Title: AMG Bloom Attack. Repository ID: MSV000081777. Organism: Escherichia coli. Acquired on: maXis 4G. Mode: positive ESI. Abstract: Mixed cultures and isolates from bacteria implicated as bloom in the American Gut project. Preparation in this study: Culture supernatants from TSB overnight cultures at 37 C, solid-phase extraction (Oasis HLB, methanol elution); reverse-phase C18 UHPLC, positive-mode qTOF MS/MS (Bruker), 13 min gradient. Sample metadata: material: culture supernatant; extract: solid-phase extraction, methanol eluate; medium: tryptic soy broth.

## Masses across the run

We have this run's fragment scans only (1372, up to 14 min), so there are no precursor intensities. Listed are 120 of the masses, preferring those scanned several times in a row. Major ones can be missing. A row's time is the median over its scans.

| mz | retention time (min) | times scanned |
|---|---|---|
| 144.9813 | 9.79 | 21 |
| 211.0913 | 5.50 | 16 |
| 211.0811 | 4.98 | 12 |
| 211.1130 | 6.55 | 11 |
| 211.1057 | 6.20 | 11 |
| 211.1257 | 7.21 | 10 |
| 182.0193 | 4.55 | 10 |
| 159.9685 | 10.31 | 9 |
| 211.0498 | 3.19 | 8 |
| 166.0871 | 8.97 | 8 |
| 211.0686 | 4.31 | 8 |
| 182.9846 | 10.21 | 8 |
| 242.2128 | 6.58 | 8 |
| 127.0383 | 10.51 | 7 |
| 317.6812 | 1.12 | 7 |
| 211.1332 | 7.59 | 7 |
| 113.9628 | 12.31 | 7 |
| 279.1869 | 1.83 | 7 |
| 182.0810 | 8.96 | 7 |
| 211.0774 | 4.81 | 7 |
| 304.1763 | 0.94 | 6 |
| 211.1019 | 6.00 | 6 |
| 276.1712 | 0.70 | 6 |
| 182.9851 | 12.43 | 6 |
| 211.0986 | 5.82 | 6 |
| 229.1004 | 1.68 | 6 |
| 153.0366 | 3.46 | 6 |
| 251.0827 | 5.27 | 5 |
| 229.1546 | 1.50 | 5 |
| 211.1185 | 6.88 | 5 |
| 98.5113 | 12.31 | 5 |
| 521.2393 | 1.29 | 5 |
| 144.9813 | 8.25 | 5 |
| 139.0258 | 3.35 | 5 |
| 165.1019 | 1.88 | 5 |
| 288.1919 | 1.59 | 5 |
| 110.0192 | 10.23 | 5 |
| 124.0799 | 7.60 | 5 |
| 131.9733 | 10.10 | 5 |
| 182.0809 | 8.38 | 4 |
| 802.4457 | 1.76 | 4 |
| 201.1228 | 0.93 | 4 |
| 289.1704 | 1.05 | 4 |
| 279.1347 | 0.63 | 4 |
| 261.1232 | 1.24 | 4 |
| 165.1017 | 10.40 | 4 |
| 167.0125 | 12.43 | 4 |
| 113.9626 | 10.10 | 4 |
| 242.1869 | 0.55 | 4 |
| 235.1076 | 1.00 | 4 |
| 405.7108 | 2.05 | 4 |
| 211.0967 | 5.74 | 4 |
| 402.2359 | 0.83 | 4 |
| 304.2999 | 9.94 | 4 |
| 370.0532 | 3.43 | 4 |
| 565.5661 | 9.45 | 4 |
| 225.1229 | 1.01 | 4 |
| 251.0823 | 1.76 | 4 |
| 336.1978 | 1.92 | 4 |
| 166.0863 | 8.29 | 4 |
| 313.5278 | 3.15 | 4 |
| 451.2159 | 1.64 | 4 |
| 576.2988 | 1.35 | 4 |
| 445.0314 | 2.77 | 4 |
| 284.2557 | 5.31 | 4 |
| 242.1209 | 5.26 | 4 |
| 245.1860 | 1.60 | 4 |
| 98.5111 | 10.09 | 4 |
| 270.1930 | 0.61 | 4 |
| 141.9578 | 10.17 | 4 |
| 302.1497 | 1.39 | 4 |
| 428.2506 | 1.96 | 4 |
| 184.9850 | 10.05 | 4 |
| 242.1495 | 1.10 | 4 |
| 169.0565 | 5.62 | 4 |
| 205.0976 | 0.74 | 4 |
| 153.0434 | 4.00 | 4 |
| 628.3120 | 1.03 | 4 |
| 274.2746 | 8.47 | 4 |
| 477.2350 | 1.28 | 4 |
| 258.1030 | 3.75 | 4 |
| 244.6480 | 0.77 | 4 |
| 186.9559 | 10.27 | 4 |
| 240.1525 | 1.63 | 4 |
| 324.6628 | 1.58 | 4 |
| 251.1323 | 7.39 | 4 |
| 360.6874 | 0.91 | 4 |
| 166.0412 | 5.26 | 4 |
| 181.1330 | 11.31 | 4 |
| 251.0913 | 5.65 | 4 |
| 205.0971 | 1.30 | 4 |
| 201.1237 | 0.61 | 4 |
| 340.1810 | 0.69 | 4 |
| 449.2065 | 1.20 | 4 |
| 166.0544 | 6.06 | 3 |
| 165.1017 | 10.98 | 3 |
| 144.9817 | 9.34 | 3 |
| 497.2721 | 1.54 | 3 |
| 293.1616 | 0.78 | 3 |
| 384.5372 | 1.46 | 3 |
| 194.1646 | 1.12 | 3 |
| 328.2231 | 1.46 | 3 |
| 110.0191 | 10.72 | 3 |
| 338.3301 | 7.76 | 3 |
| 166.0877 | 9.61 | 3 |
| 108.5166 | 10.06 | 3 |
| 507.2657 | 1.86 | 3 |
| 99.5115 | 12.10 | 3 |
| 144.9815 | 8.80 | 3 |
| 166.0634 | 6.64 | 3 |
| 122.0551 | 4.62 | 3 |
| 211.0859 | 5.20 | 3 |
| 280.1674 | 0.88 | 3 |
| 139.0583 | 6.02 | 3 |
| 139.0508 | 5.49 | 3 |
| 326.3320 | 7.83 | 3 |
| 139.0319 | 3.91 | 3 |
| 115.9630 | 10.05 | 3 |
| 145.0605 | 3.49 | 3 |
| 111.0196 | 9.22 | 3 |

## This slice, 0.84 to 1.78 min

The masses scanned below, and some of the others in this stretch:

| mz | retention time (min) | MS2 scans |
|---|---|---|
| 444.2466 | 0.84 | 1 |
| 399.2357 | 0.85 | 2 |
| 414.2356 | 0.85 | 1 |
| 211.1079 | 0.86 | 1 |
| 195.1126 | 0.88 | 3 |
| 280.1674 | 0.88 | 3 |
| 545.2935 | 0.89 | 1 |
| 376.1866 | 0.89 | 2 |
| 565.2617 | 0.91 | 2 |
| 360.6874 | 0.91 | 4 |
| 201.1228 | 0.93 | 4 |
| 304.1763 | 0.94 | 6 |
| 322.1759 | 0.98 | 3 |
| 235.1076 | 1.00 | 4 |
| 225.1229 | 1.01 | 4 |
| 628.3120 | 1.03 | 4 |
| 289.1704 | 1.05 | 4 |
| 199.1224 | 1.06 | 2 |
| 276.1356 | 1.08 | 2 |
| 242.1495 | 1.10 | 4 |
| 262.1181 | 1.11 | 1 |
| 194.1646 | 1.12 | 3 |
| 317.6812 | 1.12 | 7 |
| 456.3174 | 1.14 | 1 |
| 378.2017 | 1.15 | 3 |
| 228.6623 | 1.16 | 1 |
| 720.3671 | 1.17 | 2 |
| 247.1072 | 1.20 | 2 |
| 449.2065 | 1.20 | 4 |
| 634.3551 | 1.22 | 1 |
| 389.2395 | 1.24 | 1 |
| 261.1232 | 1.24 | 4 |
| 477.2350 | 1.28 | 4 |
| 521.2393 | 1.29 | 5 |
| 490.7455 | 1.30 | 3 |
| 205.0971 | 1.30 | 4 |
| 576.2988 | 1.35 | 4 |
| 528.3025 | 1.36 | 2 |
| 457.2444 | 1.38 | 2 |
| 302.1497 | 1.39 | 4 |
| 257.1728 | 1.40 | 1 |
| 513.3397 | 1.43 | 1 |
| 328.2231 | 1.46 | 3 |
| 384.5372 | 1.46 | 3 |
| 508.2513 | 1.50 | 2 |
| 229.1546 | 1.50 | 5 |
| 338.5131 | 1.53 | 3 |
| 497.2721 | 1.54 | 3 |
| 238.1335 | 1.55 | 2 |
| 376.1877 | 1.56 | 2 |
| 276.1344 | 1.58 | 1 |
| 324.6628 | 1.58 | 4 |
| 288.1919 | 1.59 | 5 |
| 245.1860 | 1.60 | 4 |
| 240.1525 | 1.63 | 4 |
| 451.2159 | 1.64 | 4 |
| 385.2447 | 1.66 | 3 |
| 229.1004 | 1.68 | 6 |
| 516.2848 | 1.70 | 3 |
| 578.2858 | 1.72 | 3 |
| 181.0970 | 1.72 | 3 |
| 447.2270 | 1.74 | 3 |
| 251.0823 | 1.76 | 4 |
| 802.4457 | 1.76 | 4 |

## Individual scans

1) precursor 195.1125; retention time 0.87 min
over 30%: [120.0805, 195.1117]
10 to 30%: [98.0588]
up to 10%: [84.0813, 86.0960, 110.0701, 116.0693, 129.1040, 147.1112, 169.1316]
Ion formula C10H15N2O2+; adduct and structure open. (p = 0.99).
Peak formulas, by exact mass: 84.0813: C5H10N+ (C5H5NO2 lost); 86.0960: C5H12N+ (C5H3NO2 lost); 98.0588: C5H8NO+ (C5H7NO lost); 116.0693: C5H10NO2+ (C5H5N lost); 120.0805: C8H10N+ (C2H5NO2 lost); 195.1117: C10H15N2O2+ (precursor)
Candidates, with the chance of each: O=C1C2CCCN2C(=O)C2CCCN12 as [M+H]+ 0.45; C=CCC1NC(=O)C2CCCN2C1=O as [M+H]+ 0.08; Pro-Pro, O=C(O)C1CCCN1C(=O)C1CCCN1 as [M+H-H2O]+ 0.05; 3,6-bis(prop-2-enyl)piperazine-2,5-dione, C=CCC1NC(=O)C(CC=C)NC1=O as [M+H]+ 0.04; other 0.38

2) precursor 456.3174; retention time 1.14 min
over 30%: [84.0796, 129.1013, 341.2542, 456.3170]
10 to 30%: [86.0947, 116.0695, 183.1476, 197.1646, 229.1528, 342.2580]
Ion C22H42N5O5+, likely [M+H]+ of C22H41N5O5; structure open. (p = 0.99).
Peak formulas, by exact mass: 84.0796: C5H10N+; 86.0947: C5H12N+; 116.0695: C5H10NO2+; 129.1013: C6H13N2O+; 183.1476: C10H19N2O+; 197.1646: C11H21N2O+; 229.1528: C11H21N2O3+; 341.2542: C17H33N4O3+ (C5H9NO2 lost); 456.3170: C22H42N5O5+ (precursor)
Candidates for C22H41N5O5 [M+H]+, with the chance of each: CC(C)CC(NC(=O)C(NC(=O)C(N)CCCCN)C(C)C)C(=O)N1CCCC1C(=O)O (in silico) 0.09; CCC(C)C(NC(=O)C(NC(=O)C(N)CCCCN)C(C)C)C(=O)N1CCCC1C(=O)O (in silico) 0.03; other 0.88

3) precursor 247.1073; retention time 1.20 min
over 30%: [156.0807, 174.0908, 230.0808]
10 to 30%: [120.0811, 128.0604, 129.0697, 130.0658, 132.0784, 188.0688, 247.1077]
Ion formula C13H15N2O3+; adduct and structure open. (p = 1.00).
Peak formulas, by exact mass: 120.0811: C8H10N+ (C5H5NO3 lost); 129.0697: C10H9+ (C3H6N2O3 lost); 130.0658: C9H8N+ (C4H7NO3 lost); 156.0807: C11H10N+ (C2H5NO3 lost); 174.0908: C11H12NO+ (C2H3NO2 lost); 188.0688: C11H10NO2+ (C2H5NO lost); 230.0808: C13H12NO3+ (NH3 lost); 247.1077: C13H15N2O3+ (precursor)

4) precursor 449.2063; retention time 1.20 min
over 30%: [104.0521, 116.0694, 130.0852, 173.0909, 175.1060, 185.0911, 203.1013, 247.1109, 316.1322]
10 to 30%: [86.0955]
Ion C18H33N4O7S+, likely [M+H]+ of C18H32N4O7S; structure open. (p = 0.91).
Peak formulas, by exact mass: 86.0955: C5H12N+; 104.0521: C4H10NS+; 116.0694: C5H10NO2+; 130.0852: C6H12NO2+; 173.0909: C7H13N2O3+; 175.1060: C7H15N2O3+; 185.0911: C8H13N2O3+; 203.1013: C8H15N2O4+; 247.1109: C10H19N2O3S+; 316.1322: C13H22N3O4S+ (C5H11NO3 lost)
Candidates for C18H32N4O7S [M+H]+, with the chance of each: CSCCC(NC(=O)C(NC(=O)C(N)C(C)O)C(C)O)C(=O)N1CCCC1C(=O)O 0.47; other 0.53

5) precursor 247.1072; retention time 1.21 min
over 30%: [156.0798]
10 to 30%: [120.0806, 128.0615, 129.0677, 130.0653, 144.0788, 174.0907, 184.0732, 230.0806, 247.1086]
Ion formula C13H15N2O3+; adduct and structure open. (p = 1.00).
Peak formulas, by exact mass: 120.0806: C8H10N+ (C5H5NO3 lost); 130.0653: C9H8N+ (C4H7NO3 lost); 144.0788: C10H10N+ (C3H5NO3 lost); 156.0798: C11H10N+ (C2H5NO3 lost); 174.0907: C11H12NO+ (C2H3NO2 lost); 230.0806: C13H12NO3+ (NH3 lost); 247.1086: C13H15N2O3+ (precursor)

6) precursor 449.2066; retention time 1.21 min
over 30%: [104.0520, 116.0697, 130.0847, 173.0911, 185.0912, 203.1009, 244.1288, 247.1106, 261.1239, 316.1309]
Ion C18H33N4O7S+, likely [M+H]+ of C18H32N4O7S; structure open. (p = 0.92). Likely class: Carboxylic acids and derivatives.
Peak formulas, by exact mass: 104.0520: C4H10NS+; 116.0697: C5H10NO2+; 173.0911: C7H13N2O3+; 185.0912: C8H13N2O3+; 203.1009: C8H15N2O4+; 244.1288: C10H18N3O4+; 247.1106: C10H19N2O3S+; 261.1239: C11H21N2O3S+ (C7H12N2O4 lost)
Candidates for C18H32N4O7S [M+H]+, with the chance of each: CSCCC(NC(=O)C(NC(=O)C(N)C(C)O)C(C)O)C(=O)N1CCCC1C(=O)O 0.47; other 0.53

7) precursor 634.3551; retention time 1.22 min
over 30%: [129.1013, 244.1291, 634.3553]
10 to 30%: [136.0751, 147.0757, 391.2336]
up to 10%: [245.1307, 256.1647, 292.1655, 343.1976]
Ion C30H48N7O8+, likely [M+H]+ of C30H47N7O8; structure open. (p = 0.97). Likely class: Carboxylic acids and derivatives.
Peak formulas, by exact mass: 129.1013: C6H13N2O+; 136.0751: C8H10NO+; 147.0757: C5H11N2O3+; 256.1647: C12H22N3O3+; 292.1655: C15H22N3O3+; 634.3553: C30H48N7O8+ (precursor)
Candidates for C30H47N7O8 [M+H]+, with the chance of each: CC(C)C(NC(=O)C(CCCCN)NC(=O)C(N)Cc1ccc(O)cc1)C(=O)N1CCCC1C(=O)NC(CCC(N)=O)C(=O)O (in silico) 0.21; CC(C)C(NC(=O)C(Cc1ccc(O)cc1)NC(=O)C(N)CCCCN)C(=O)N1CCCC1C(=O)NC(CCC(N)=O)C(=O)O (in silico) 0.04; other 0.75

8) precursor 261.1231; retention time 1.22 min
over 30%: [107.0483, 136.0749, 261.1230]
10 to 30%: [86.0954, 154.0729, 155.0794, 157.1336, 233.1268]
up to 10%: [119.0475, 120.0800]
Ion formula C14H17N2O3+; adduct and structure open. (p = 1.00). Likely class: Carboxylic acids and derivatives. Possibly formed in the source.
Peak formulas, by exact mass: 86.0954: C5H12N+ (C9H5NO3 lost); 107.0483: C7H7O+ (C7H10N2O2 lost); 119.0475: C8H7O+ (C6H10N2O2 lost); 120.0800: C8H10N+ (C6H7NO3 lost); 136.0749: C8H10NO+ (C6H7NO2 lost); 233.1268: C13H17N2O2+ (CO lost); 261.1230: C14H17N2O3+ (precursor)

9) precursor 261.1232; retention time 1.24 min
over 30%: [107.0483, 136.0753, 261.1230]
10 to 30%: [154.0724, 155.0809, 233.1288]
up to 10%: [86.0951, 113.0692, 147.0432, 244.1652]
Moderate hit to cyclo(tyrosyl-prolyl), O=C1C(Cc2ccc(O)cc2)N=C(O)C2CCCN12; C14H16N2O3 as [M+H]+. The formula is firmer than the structure. Compound class: Carboxylic acids and derivatives.
Peak formulas, by exact mass: 107.0483: C7H7O+ (C7H10N2O2 lost); 113.0692: C5H9N2O+ (C9H8O2 lost); 136.0753: C8H10NO+ (C6H7NO2 lost); 147.0432: C9H7O2+ (C5H10N2O lost); 155.0809: C7H11N2O2+ (C7H6O lost); 233.1288: C13H17N2O2+ (CO lost); 261.1230: C14H17N2O3+ (precursor)

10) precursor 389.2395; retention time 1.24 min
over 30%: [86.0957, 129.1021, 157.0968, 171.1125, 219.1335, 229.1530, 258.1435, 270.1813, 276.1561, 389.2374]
Ion C17H33N4O6+, likely [M+H]+ of C17H32N4O6; structure open. (p = 0.98). Likely class: Polypeptides.
Peak formulas, by exact mass: 86.0957: C5H12N+; 129.1021: C6H13N2O+; 157.0968: C7H13N2O2+; 171.1125: C8H15N2O2+; 219.1335: C9H19N2O4+ (C8H14N2O2 lost); 229.1530: C11H21N2O3+ (C6H12N2O3 lost); 258.1435: C11H20N3O4+ (C6H13NO2 lost); 270.1813: C13H24N3O3+ (C4H9NO3 lost); 389.2374: C17H33N4O6+ (precursor)

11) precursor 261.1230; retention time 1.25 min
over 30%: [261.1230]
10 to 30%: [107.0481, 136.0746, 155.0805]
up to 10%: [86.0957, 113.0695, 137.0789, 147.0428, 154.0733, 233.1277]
C14H16N2O3, [M+H]+: cyclo(tyrosyl-prolyl) or an isomer (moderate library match). O=C1C(Cc2ccc(O)cc2)N=C(O)C2CCCN12. Compound class: Organic acids and derivatives / Carboxylic acids and derivatives.
Peak formulas, by exact mass: 107.0481: C7H7O+ (C7H10N2O2 lost); 113.0695: C5H9N2O+ (C9H8O2 lost); 136.0746: C8H10NO+ (C6H7NO2 lost); 147.0428: C9H7O2+ (C5H10N2O lost); 155.0805: C7H11N2O2+ (C7H6O lost); 233.1277: C13H17N2O2+ (CO lost); 261.1230: C14H17N2O3+ (precursor)

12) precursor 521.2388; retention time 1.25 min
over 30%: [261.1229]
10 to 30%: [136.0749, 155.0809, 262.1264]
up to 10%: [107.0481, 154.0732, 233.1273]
Elutes with scan 9, and the two masses fit one molecule, C14H16N2O3, as [M+H]+ there and [2M+H]+ here. That would make the ion C28H33N4O6+.
Peak formulas, by exact mass: 107.0481: C7H7O+; 136.0749: C8H10NO+; 155.0809: C7H11N2O2+; 233.1273: C13H17N2O2+; 261.1229: C14H17N2O3+

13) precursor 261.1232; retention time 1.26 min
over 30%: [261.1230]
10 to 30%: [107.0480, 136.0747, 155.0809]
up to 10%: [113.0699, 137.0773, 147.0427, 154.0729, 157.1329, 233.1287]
[M+H]+ of C14H16N2O3. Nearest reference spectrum cyclo(tyrosyl-prolyl), O=C1C(Cc2ccc(O)cc2)N=C(O)C2CCCN12; the fit is partial, so an isomer is as likely. Compound class: Organic acids and derivatives > Carboxylic acids and derivatives.
Peak formulas, by exact mass: 107.0480: C7H7O+ (C7H10N2O2 lost); 113.0699: C5H9N2O+ (C9H8O2 lost); 136.0747: C8H10NO+ (C6H7NO2 lost); 147.0427: C9H7O2+ (C5H10N2O lost); 155.0809: C7H11N2O2+ (C7H6O lost); 233.1287: C13H17N2O2+ (CO lost); 261.1230: C14H17N2O3+ (precursor)

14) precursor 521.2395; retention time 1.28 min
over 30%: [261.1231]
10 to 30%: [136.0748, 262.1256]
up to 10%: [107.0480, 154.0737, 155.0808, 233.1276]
Appears at about the same time as scan 9, and the two masses fit one molecule, C14H16N2O3, as [M+H]+ there and [2M+H]+ here. So this ion is probably C28H33N4O6+.
Peak formulas, by exact mass: 107.0480: C7H7O+; 136.0748: C8H10NO+; 155.0808: C7H11N2O2+; 261.1231: C14H17N2O3+

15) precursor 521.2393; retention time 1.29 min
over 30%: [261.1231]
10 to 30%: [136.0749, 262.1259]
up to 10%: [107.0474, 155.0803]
Comes out with scan 9, and together they fit one molecule, C14H16N2O3, as [M+H]+ there and [2M+H]+ here. So this ion is probably C28H33N4O6+.
Peak formulas, by exact mass: 136.0749: C8H10NO+; 155.0803: C7H11N2O2+; 261.1231: C14H17N2O3+

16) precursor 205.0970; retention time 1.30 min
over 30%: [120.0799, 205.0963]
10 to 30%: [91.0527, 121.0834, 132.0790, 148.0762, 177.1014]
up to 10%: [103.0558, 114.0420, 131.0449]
Ion formula C11H13N2O2+; adduct and structure open. (p = 1.00). Likely class: Carboxylic acids and derivatives.
Peak formulas, by exact mass: 91.0527: C7H7+ (C4H6N2O2 lost); 120.0799: C8H10N+ (C3H3NO2 lost); 132.0790: C9H10N+ (C2H3NO2 lost); 148.0762: C9H10NO+ (C2H3NO lost); 177.1014: C10H13N2O+ (CO lost); 205.0963: C11H13N2O2+ (precursor)

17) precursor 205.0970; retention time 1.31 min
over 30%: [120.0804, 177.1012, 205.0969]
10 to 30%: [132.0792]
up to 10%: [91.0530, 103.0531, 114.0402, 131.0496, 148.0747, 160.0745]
Ion formula C11H13N2O2+; adduct and structure open. (p = 1.00). Likely class: Carboxylic acids and derivatives.
Peak formulas, by exact mass: 91.0530: C7H7+ (C4H6N2O2 lost); 103.0531: C8H7+ (C3H6N2O2 lost); 120.0804: C8H10N+ (C3H3NO2 lost); 131.0496: C9H7O+ (C2H6N2O lost); 132.0792: C9H10N+ (C2H3NO2 lost); 148.0747: C9H10NO+ (C2H3NO lost); 160.0745: C10H10NO+ (CH3NO lost); 177.1012: C10H13N2O+ (CO lost); 205.0969: C11H13N2O2+ (precursor)

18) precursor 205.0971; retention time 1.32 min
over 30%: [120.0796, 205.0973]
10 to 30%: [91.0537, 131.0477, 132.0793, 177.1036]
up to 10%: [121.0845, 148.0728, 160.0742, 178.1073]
Ion formula C11H13N2O2+; adduct and structure open. (p = 1.00). Likely class: Carboxylic acids and derivatives.
Peak formulas, by exact mass: 91.0537: C7H7+ (C4H6N2O2 lost); 120.0796: C8H10N+ (C3H3NO2 lost); 131.0477: C9H7O+ (C2H6N2O lost); 132.0793: C9H10N+ (C2H3NO2 lost); 160.0742: C10H10NO+ (CH3NO lost); 177.1036: C10H13N2O+ (CO lost); 205.0973: C11H13N2O2+ (precursor)

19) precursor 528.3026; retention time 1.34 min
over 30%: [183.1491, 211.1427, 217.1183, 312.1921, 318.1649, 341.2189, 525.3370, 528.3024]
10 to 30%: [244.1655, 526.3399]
Ion C24H42N5O8+, likely [M+H]+ of C24H41N5O8; structure open. (p = 0.97). Likely class: Polypeptides.
Peak formulas, by exact mass: 183.1491: C10H19N2O+; 211.1427: C11H19N2O2+; 217.1183: C9H17N2O4+; 244.1655: C11H22N3O3+; 312.1921: C15H26N3O4+; 318.1649: C13H24N3O6+; 528.3024: C24H42N5O8+ (precursor)

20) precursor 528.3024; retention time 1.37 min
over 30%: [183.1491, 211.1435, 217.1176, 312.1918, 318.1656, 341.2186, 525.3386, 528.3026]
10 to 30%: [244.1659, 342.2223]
Ion C24H42N5O8+, likely [M+H]+ of C24H41N5O8; structure open. (p = 0.98). Likely class: Polypeptides.
Peak formulas, by exact mass: 183.1491: C10H19N2O+; 211.1435: C11H19N2O2+; 217.1176: C9H17N2O4+; 244.1659: C11H22N3O3+; 312.1918: C15H26N3O4+; 318.1656: C13H24N3O6+; 528.3026: C24H42N5O8+ (precursor)
Candidates for C24H41N5O8 [M+H]+, with the chance of each: CCC(C)C(NC(=O)C1CCCN1)C(=O)NC(C(=O)N1CCCC1C(=O)NC(C(=O)O)C(C)O)C(C)O (in silico) 0.08; CC(C)CC(NC(=O)C1CCCN1)C(=O)NC(C(=O)N1CCCC1C(=O)NC(C(=O)O)C(C)O)C(C)O (in silico) 0.05; other 0.87

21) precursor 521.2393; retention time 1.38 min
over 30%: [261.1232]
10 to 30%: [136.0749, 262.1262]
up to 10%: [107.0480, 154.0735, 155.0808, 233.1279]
Elutes with scan 9, and the two masses fit one molecule, C14H16N2O3, as [M+H]+ there and [2M+H]+ here. That would make the ion C28H33N4O6+.
Peak formulas, by exact mass: 107.0480: C7H7O+; 136.0749: C8H10NO+; 155.0808: C7H11N2O2+; 261.1232: C14H17N2O3+

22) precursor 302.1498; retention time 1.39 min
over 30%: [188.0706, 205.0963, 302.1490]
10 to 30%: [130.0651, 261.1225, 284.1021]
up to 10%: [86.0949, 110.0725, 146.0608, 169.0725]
Ion formula C16H20N3O3+; adduct and structure open. (p = 0.99). Likely class: Carboxylic acids and derivatives.
Peak formulas, by exact mass: 86.0949: C5H12N+; 130.0651: C9H8N+ (C7H12N2O3 lost); 146.0608: C9H8NO+ (C7H12N2O2 lost); 188.0706: C11H10NO2+ (C5H10N2O lost); 205.0963: C11H13N2O2+ (C5H7NO lost); 261.1225: C14H17N2O3+ (C2H3N lost); 302.1490: C16H20N3O3+ (precursor)

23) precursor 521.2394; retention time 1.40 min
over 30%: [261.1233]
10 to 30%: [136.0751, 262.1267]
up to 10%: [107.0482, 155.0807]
Elutes with scan 9, and the two masses fit one molecule, C14H16N2O3, as [M+H]+ there and [2M+H]+ here. So this ion is probably C28H33N4O6+.
Peak formulas, by exact mass: 136.0751: C8H10NO+; 155.0807: C7H11N2O2+; 261.1233: C14H17N2O3+

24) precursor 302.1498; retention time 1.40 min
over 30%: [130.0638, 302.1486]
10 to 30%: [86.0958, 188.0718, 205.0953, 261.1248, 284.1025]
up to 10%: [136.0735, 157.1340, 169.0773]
Ion formula C16H20N3O3+; adduct and structure open. (p = 0.99). Likely class: Carboxylic acids and derivatives.
Peak formulas, by exact mass: 86.0958: C5H12N+; 130.0638: C9H8N+ (C7H12N2O3 lost); 169.0773: C11H9N2+ (C5H11NO3 lost); 188.0718: C11H10NO2+ (C5H10N2O lost); 205.0953: C11H13N2O2+ (C5H7NO lost); 261.1248: C14H17N2O3+ (C2H3N lost); 302.1486: C16H20N3O3+ (precursor)

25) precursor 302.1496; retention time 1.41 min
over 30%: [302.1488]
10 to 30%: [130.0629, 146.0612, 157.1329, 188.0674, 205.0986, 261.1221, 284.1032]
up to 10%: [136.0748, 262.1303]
Ion formula C16H20N3O3+; adduct and structure open. (p = 0.99). Likely class: Carboxylic acids and derivatives.
Peak formulas, by exact mass: 136.0748: C8H10NO+ (C8H10N2O2 lost); 146.0612: C9H8NO+ (C7H12N2O2 lost); 205.0986: C11H13N2O2+ (C5H7NO lost); 261.1221: C14H17N2O3+ (C2H3N lost); 302.1488: C16H20N3O3+ (precursor)

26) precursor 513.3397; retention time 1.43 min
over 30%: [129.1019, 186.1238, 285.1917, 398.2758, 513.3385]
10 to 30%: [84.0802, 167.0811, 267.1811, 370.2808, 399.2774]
Ion C24H45N6O6+, likely [M+H]+ of C24H44N6O6; structure open. (p = 0.98). Likely class: Polypeptides.
Peak formulas, by exact mass: 84.0802: C5H10N+; 129.1019: C6H13N2O+; 167.0811: C8H11N2O2+; 186.1238: C8H16N3O2+; 285.1917: C13H25N4O3+; 398.2758: C19H36N5O4+ (C5H9NO2 lost); 513.3385: C24H45N6O6+ (precursor)

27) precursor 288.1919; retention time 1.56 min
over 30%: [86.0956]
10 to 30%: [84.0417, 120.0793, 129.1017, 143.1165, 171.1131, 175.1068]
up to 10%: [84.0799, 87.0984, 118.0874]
Ion C13H26N3O4+, likely [M+H]+ of C13H25N3O4; structure open. (p = 0.96). Likely class: Polypeptides.
Peak formulas, by exact mass: 84.0799: C5H10N+; 86.0956: C5H12N+; 118.0874: C5H12NO2+ (C8H14N2O2 lost); 120.0793: C8H10N+; 129.1017: C6H13N2O+ (C7H13NO3 lost); 143.1165: C7H15N2O+ (C6H11NO3 lost); 171.1131: C8H15N2O2+ (C5H11NO2 lost); 175.1068: C7H15N2O3+ (C6H11NO lost)
Candidates for C13H25N3O4 [M+H]+, with the chance of each: Leu-Gly-Val, CC(C)CC(N)C(=O)NCC(=O)NC(C(=O)O)C(C)C 0.28; Ile-Gly-Val, CCC(C)C(N)C(=O)NCC(=O)NC(C(=O)O)C(C)C 0.17; other 0.55

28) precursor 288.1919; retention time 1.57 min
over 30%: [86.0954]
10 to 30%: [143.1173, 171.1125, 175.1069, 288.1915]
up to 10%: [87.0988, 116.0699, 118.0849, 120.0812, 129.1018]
Ion C13H26N3O4+, likely [M+H]+ of C13H25N3O4; structure open. (p = 1.00). Likely class: Polypeptides.
Peak formulas, by exact mass: 86.0954: C5H12N+; 116.0699: C5H10NO2+ (C8H16N2O2 lost); 118.0849: C5H12NO2+ (C8H14N2O2 lost); 120.0812: C8H10N+; 129.1018: C6H13N2O+ (C7H13NO3 lost); 143.1173: C7H15N2O+ (C6H11NO3 lost); 171.1125: C8H15N2O2+ (C5H11NO2 lost); 175.1069: C7H15N2O3+ (C6H11NO lost); 288.1915: C13H26N3O4+ (precursor)
Candidates for C13H25N3O4 [M+H]+, with the chance of each: Leu-Gly-Val, CC(C)CC(N)C(=O)NCC(=O)NC(C(=O)O)C(C)C 0.28; Ile-Gly-Val, CCC(C)C(N)C(=O)NCC(=O)NC(C(=O)O)C(C)C 0.17; other 0.55

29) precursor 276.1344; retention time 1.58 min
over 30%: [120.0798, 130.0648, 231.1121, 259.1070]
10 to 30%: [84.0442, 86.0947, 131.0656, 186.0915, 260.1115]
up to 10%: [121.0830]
Ion formula C14H18N3O3+; adduct and structure open. (p = 1.00). Likely class: Carboxylic acids and derivatives.
Peak formulas, by exact mass: 84.0442: C4H6NO+ (C10H12N2O2 lost); 86.0947: C5H12N+ (C9H6N2O3 lost); 120.0798: C8H10N+ (C6H8N2O3 lost); 130.0648: C9H8N+ (C5H10N2O3 lost); 186.0915: C12H12NO+ (C2H6N2O2 lost); 231.1121: C13H15N2O2+ (CH3NO lost); 259.1070: C14H15N2O3+ (NH3 lost)

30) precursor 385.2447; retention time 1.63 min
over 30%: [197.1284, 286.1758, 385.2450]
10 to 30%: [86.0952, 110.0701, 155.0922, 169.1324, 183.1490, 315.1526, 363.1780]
Ion C18H33N4O5+, likely [M+H]+ of C18H32N4O5; structure open. (p = 0.98). Likely class: Polypeptides.
Peak formulas, by exact mass: 86.0952: C5H12N+; 110.0701: C5H8N3+; 155.0922: C6H11N4O+; 169.1324: C9H17N2O+; 183.1490: C10H19N2O+; 197.1284: C10H17N2O2+ (C8H16N2O3 lost); 286.1758: C13H24N3O4+ (C5H9NO lost); 385.2450: C18H33N4O5+ (precursor)
Candidates for C18H32N4O5 [M+H]+, with the chance of each: CC(C)CC(NC(=O)C1CCCN1C(=O)C(N)C(C)C)C(=O)NCC(=O)O (in silico) 0.15; CCC(C)C(NC(=O)C1CCCN1C(=O)C(N)C(C)C)C(=O)NCC(=O)O (in silico) 0.04; other 0.81

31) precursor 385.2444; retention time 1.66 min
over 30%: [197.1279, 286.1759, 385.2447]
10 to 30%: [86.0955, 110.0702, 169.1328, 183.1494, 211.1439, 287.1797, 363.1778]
Ion C18H33N4O5+, likely [M+H]+ of C18H32N4O5; structure open. (p = 0.99). Likely class: Polypeptides.
Peak formulas, by exact mass: 86.0955: C5H12N+; 110.0702: C5H8N3+; 169.1328: C9H17N2O+; 183.1494: C10H19N2O+; 197.1279: C10H17N2O2+ (C8H16N2O3 lost); 211.1439: C11H19N2O2+ (C7H14N2O3 lost); 286.1759: C13H24N3O4+ (C5H9NO lost); 385.2447: C18H33N4O5+ (precursor)
Candidates for C18H32N4O5 [M+H]+, with the chance of each: CC(C)CC(NC(=O)C1CCCN1C(=O)C(N)C(C)C)C(=O)NCC(=O)O (in silico) 0.15; CCC(C)C(NC(=O)C1CCCN1C(=O)C(N)C(C)C)C(=O)NCC(=O)O (in silico) 0.04; other 0.81

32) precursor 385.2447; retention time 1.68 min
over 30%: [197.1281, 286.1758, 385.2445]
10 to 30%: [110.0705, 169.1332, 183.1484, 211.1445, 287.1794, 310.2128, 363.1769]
Ion C18H33N4O5+, likely [M+H]+ of C18H32N4O5; structure open. (p = 0.94). Likely class: Polypeptides.
Peak formulas, by exact mass: 110.0705: C5H8N3+; 169.1332: C9H17N2O+; 183.1484: C10H19N2O+; 197.1281: C10H17N2O2+ (C8H16N2O3 lost); 211.1445: C11H19N2O2+ (C7H14N2O3 lost); 286.1758: C13H24N3O4+ (C5H9NO lost); 310.2128: C16H28N3O3+ (C2H5NO2 lost); 385.2445: C18H33N4O5+ (precursor)
Candidates for C18H32N4O5 [M+H]+, with the chance of each: CC(C)CC(NC(=O)C1CCCN1C(=O)C(N)C(C)C)C(=O)NCC(=O)O (in silico) 0.17; CCC(C)C(NC(=O)C1CCCN1C(=O)C(N)C(C)C)C(=O)NCC(=O)O (in silico) 0.05; other 0.78

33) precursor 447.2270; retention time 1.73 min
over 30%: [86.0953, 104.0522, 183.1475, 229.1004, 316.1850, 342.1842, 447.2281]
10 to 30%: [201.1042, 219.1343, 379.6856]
Ion C19H35N4O6S+, likely [M+H]+ of C19H34N4O6S; structure open. (p = 0.99).
Peak formulas, by exact mass: 86.0953: C5H12N+; 104.0522: C4H10NS+; 183.1475: C10H19N2O+; 201.1042: C9H17N2OS+; 219.1343: C9H19N2O4+; 342.1842: C16H28N3O3S+ (C3H7NO3 lost); 447.2281: C19H35N4O6S+ (precursor)
Candidates for C19H34N4O6S [M+H]+, with the chance of each: CSCCC(N)C(=O)N1CCCC1C(=O)NC(CC(C)C)C(=O)NC(CO)C(=O)O (in silico) 0.08; CCC(C)C(NC(=O)C1CCCN1C(=O)C(N)CCSC)C(=O)NC(CO)C(=O)O (in silico) 0.07; other 0.85

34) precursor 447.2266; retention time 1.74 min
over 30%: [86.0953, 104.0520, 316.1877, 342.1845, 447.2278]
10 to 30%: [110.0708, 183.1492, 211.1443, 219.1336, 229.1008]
Ion C19H35N4O6S+, likely [M+H]+ of C19H34N4O6S; structure open. (p = 0.98).
Peak formulas, by exact mass: 86.0953: C5H12N+; 104.0520: C4H10NS+; 110.0708: C5H8N3+; 183.1492: C10H19N2O+; 211.1443: C11H19N2O2+; 219.1336: C9H19N2O4+; 316.1877: C14H26N3O5+ (C5H9NOS lost); 342.1845: C16H28N3O3S+ (C3H7NO3 lost); 447.2278: C19H35N4O6S+ (precursor)
Candidates for C19H34N4O6S [M+H]+, with the chance of each: CSCCC(N)C(=O)N1CCCC1C(=O)NC(CC(C)C)C(=O)NC(CO)C(=O)O (in silico) 0.08; CCC(C)C(NC(=O)C1CCCN1C(=O)C(N)CCSC)C(=O)NC(CO)C(=O)O (in silico) 0.07; other 0.85

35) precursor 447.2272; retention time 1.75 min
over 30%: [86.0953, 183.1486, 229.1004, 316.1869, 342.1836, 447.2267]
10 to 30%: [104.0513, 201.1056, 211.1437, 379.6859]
Ion C19H35N4O6S+, likely [M+H]+ of C19H34N4O6S; structure open. (p = 0.98).
Peak formulas, by exact mass: 86.0953: C5H12N+; 104.0513: C4H10NS+; 183.1486: C10H19N2O+; 201.1056: C9H17N2OS+; 211.1437: C11H19N2O2+; 316.1869: C14H26N3O5+ (C5H9NOS lost); 447.2267: C19H35N4O6S+ (precursor)
Candidates for C19H34N4O6S [M+H]+, with the chance of each: CSCCC(N)C(=O)N1CCCC1C(=O)NC(CC(C)C)C(=O)NC(CO)C(=O)O (in silico) 0.08; CCC(C)C(NC(=O)C1CCCN1C(=O)C(N)CCSC)C(=O)NC(CO)C(=O)O (in silico) 0.07; other 0.85

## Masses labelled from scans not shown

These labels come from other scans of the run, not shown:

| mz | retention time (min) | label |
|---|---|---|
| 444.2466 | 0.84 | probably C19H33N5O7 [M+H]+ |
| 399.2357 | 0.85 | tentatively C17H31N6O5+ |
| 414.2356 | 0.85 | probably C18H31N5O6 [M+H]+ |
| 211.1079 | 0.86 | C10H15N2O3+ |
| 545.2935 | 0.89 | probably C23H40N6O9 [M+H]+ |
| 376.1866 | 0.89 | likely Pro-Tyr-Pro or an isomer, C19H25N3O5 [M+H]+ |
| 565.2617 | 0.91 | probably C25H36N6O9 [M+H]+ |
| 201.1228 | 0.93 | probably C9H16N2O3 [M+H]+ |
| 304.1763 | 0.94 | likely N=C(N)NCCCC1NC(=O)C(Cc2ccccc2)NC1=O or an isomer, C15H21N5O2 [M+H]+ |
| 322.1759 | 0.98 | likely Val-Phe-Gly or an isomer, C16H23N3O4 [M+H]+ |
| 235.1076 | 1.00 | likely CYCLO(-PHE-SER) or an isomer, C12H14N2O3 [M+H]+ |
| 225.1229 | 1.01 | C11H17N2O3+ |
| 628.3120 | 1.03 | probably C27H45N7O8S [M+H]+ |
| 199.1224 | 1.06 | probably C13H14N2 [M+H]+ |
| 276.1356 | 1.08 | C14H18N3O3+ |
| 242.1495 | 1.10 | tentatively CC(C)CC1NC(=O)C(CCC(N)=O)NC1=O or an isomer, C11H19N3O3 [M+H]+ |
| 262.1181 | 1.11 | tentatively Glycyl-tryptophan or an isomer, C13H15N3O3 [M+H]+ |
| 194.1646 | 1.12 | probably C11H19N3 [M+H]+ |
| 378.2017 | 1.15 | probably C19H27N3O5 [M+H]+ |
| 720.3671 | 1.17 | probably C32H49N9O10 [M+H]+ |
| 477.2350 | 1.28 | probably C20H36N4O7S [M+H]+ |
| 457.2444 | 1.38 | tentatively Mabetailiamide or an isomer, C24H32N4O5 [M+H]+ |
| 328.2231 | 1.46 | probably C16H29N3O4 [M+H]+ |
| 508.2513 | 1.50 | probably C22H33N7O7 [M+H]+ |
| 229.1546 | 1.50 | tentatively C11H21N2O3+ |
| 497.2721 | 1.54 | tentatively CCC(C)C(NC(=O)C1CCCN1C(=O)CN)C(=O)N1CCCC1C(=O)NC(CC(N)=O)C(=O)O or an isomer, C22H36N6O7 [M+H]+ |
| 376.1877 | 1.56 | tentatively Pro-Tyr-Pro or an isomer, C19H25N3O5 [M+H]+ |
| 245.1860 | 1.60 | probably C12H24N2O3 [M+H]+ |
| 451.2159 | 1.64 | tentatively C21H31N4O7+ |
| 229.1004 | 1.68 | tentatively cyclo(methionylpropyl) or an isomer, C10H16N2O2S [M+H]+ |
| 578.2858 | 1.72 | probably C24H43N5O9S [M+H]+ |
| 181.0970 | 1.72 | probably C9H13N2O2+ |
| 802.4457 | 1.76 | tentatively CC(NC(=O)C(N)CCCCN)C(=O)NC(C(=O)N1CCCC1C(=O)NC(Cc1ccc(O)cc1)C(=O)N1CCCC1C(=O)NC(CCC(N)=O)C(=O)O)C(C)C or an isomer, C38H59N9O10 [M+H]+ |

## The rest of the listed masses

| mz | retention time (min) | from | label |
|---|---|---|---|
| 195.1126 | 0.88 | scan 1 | C10H15N2O2+ |
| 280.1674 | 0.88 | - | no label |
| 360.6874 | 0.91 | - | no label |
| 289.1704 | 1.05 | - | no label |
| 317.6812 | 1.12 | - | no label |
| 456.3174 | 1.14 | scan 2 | probably C22H41N5O5 [M+H]+ |
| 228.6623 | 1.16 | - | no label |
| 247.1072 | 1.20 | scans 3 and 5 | C13H15N2O3+ |
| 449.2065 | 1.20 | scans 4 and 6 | probably C18H32N4O7S [M+H]+ |
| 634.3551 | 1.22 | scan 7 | probably C30H47N7O8 [M+H]+ |
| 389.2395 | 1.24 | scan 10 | probably C17H32N4O6 [M+H]+ |
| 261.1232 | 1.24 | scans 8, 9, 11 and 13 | tentatively cyclo(tyrosyl-prolyl) or an isomer, C14H16N2O3 [M+H]+ |
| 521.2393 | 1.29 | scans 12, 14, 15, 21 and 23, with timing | probably [2M+H]+ of the molecule that gives 261.1232 (tentatively cyclo(tyrosyl-prolyl) or an isomer) |
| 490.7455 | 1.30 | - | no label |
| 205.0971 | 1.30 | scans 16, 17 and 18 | C11H13N2O2+ |
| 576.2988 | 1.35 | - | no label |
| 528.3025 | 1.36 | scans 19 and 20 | probably C24H41N5O8 [M+H]+ |
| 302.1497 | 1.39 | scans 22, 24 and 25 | C16H20N3O3+ |
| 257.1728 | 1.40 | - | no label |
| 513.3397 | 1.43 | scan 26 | probably C24H44N6O6 [M+H]+ |
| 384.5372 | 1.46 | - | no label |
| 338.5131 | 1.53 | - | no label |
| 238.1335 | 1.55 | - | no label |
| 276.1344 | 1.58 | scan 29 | C14H18N3O3+ |
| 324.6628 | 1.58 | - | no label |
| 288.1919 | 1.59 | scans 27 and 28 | probably C13H25N3O4 [M+H]+ |
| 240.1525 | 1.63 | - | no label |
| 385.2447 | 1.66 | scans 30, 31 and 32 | probably C18H32N4O5 [M+H]+ |
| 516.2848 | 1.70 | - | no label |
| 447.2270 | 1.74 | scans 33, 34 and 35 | probably C19H34N4O6S [M+H]+ |
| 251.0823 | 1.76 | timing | probably [M+Na]+ of the molecule that gives 229.1004 (tentatively cyclo(methionylpropyl) or an isomer) |

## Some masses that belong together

- At 1.24 min, 2 masses probably come from one molecule, tentatively cyclo(tyrosyl-prolyl) or an isomer (C14H16N2O3): 261.1232 [M+H]+ and 521.2393 [2M+H]+.
- At 1.68 min, 2 masses probably come from one molecule, tentatively cyclo(methionylpropyl) or an isomer (C10H16N2O2S): 229.1004 [M+H]+ and 251.0823 [M+Na]+.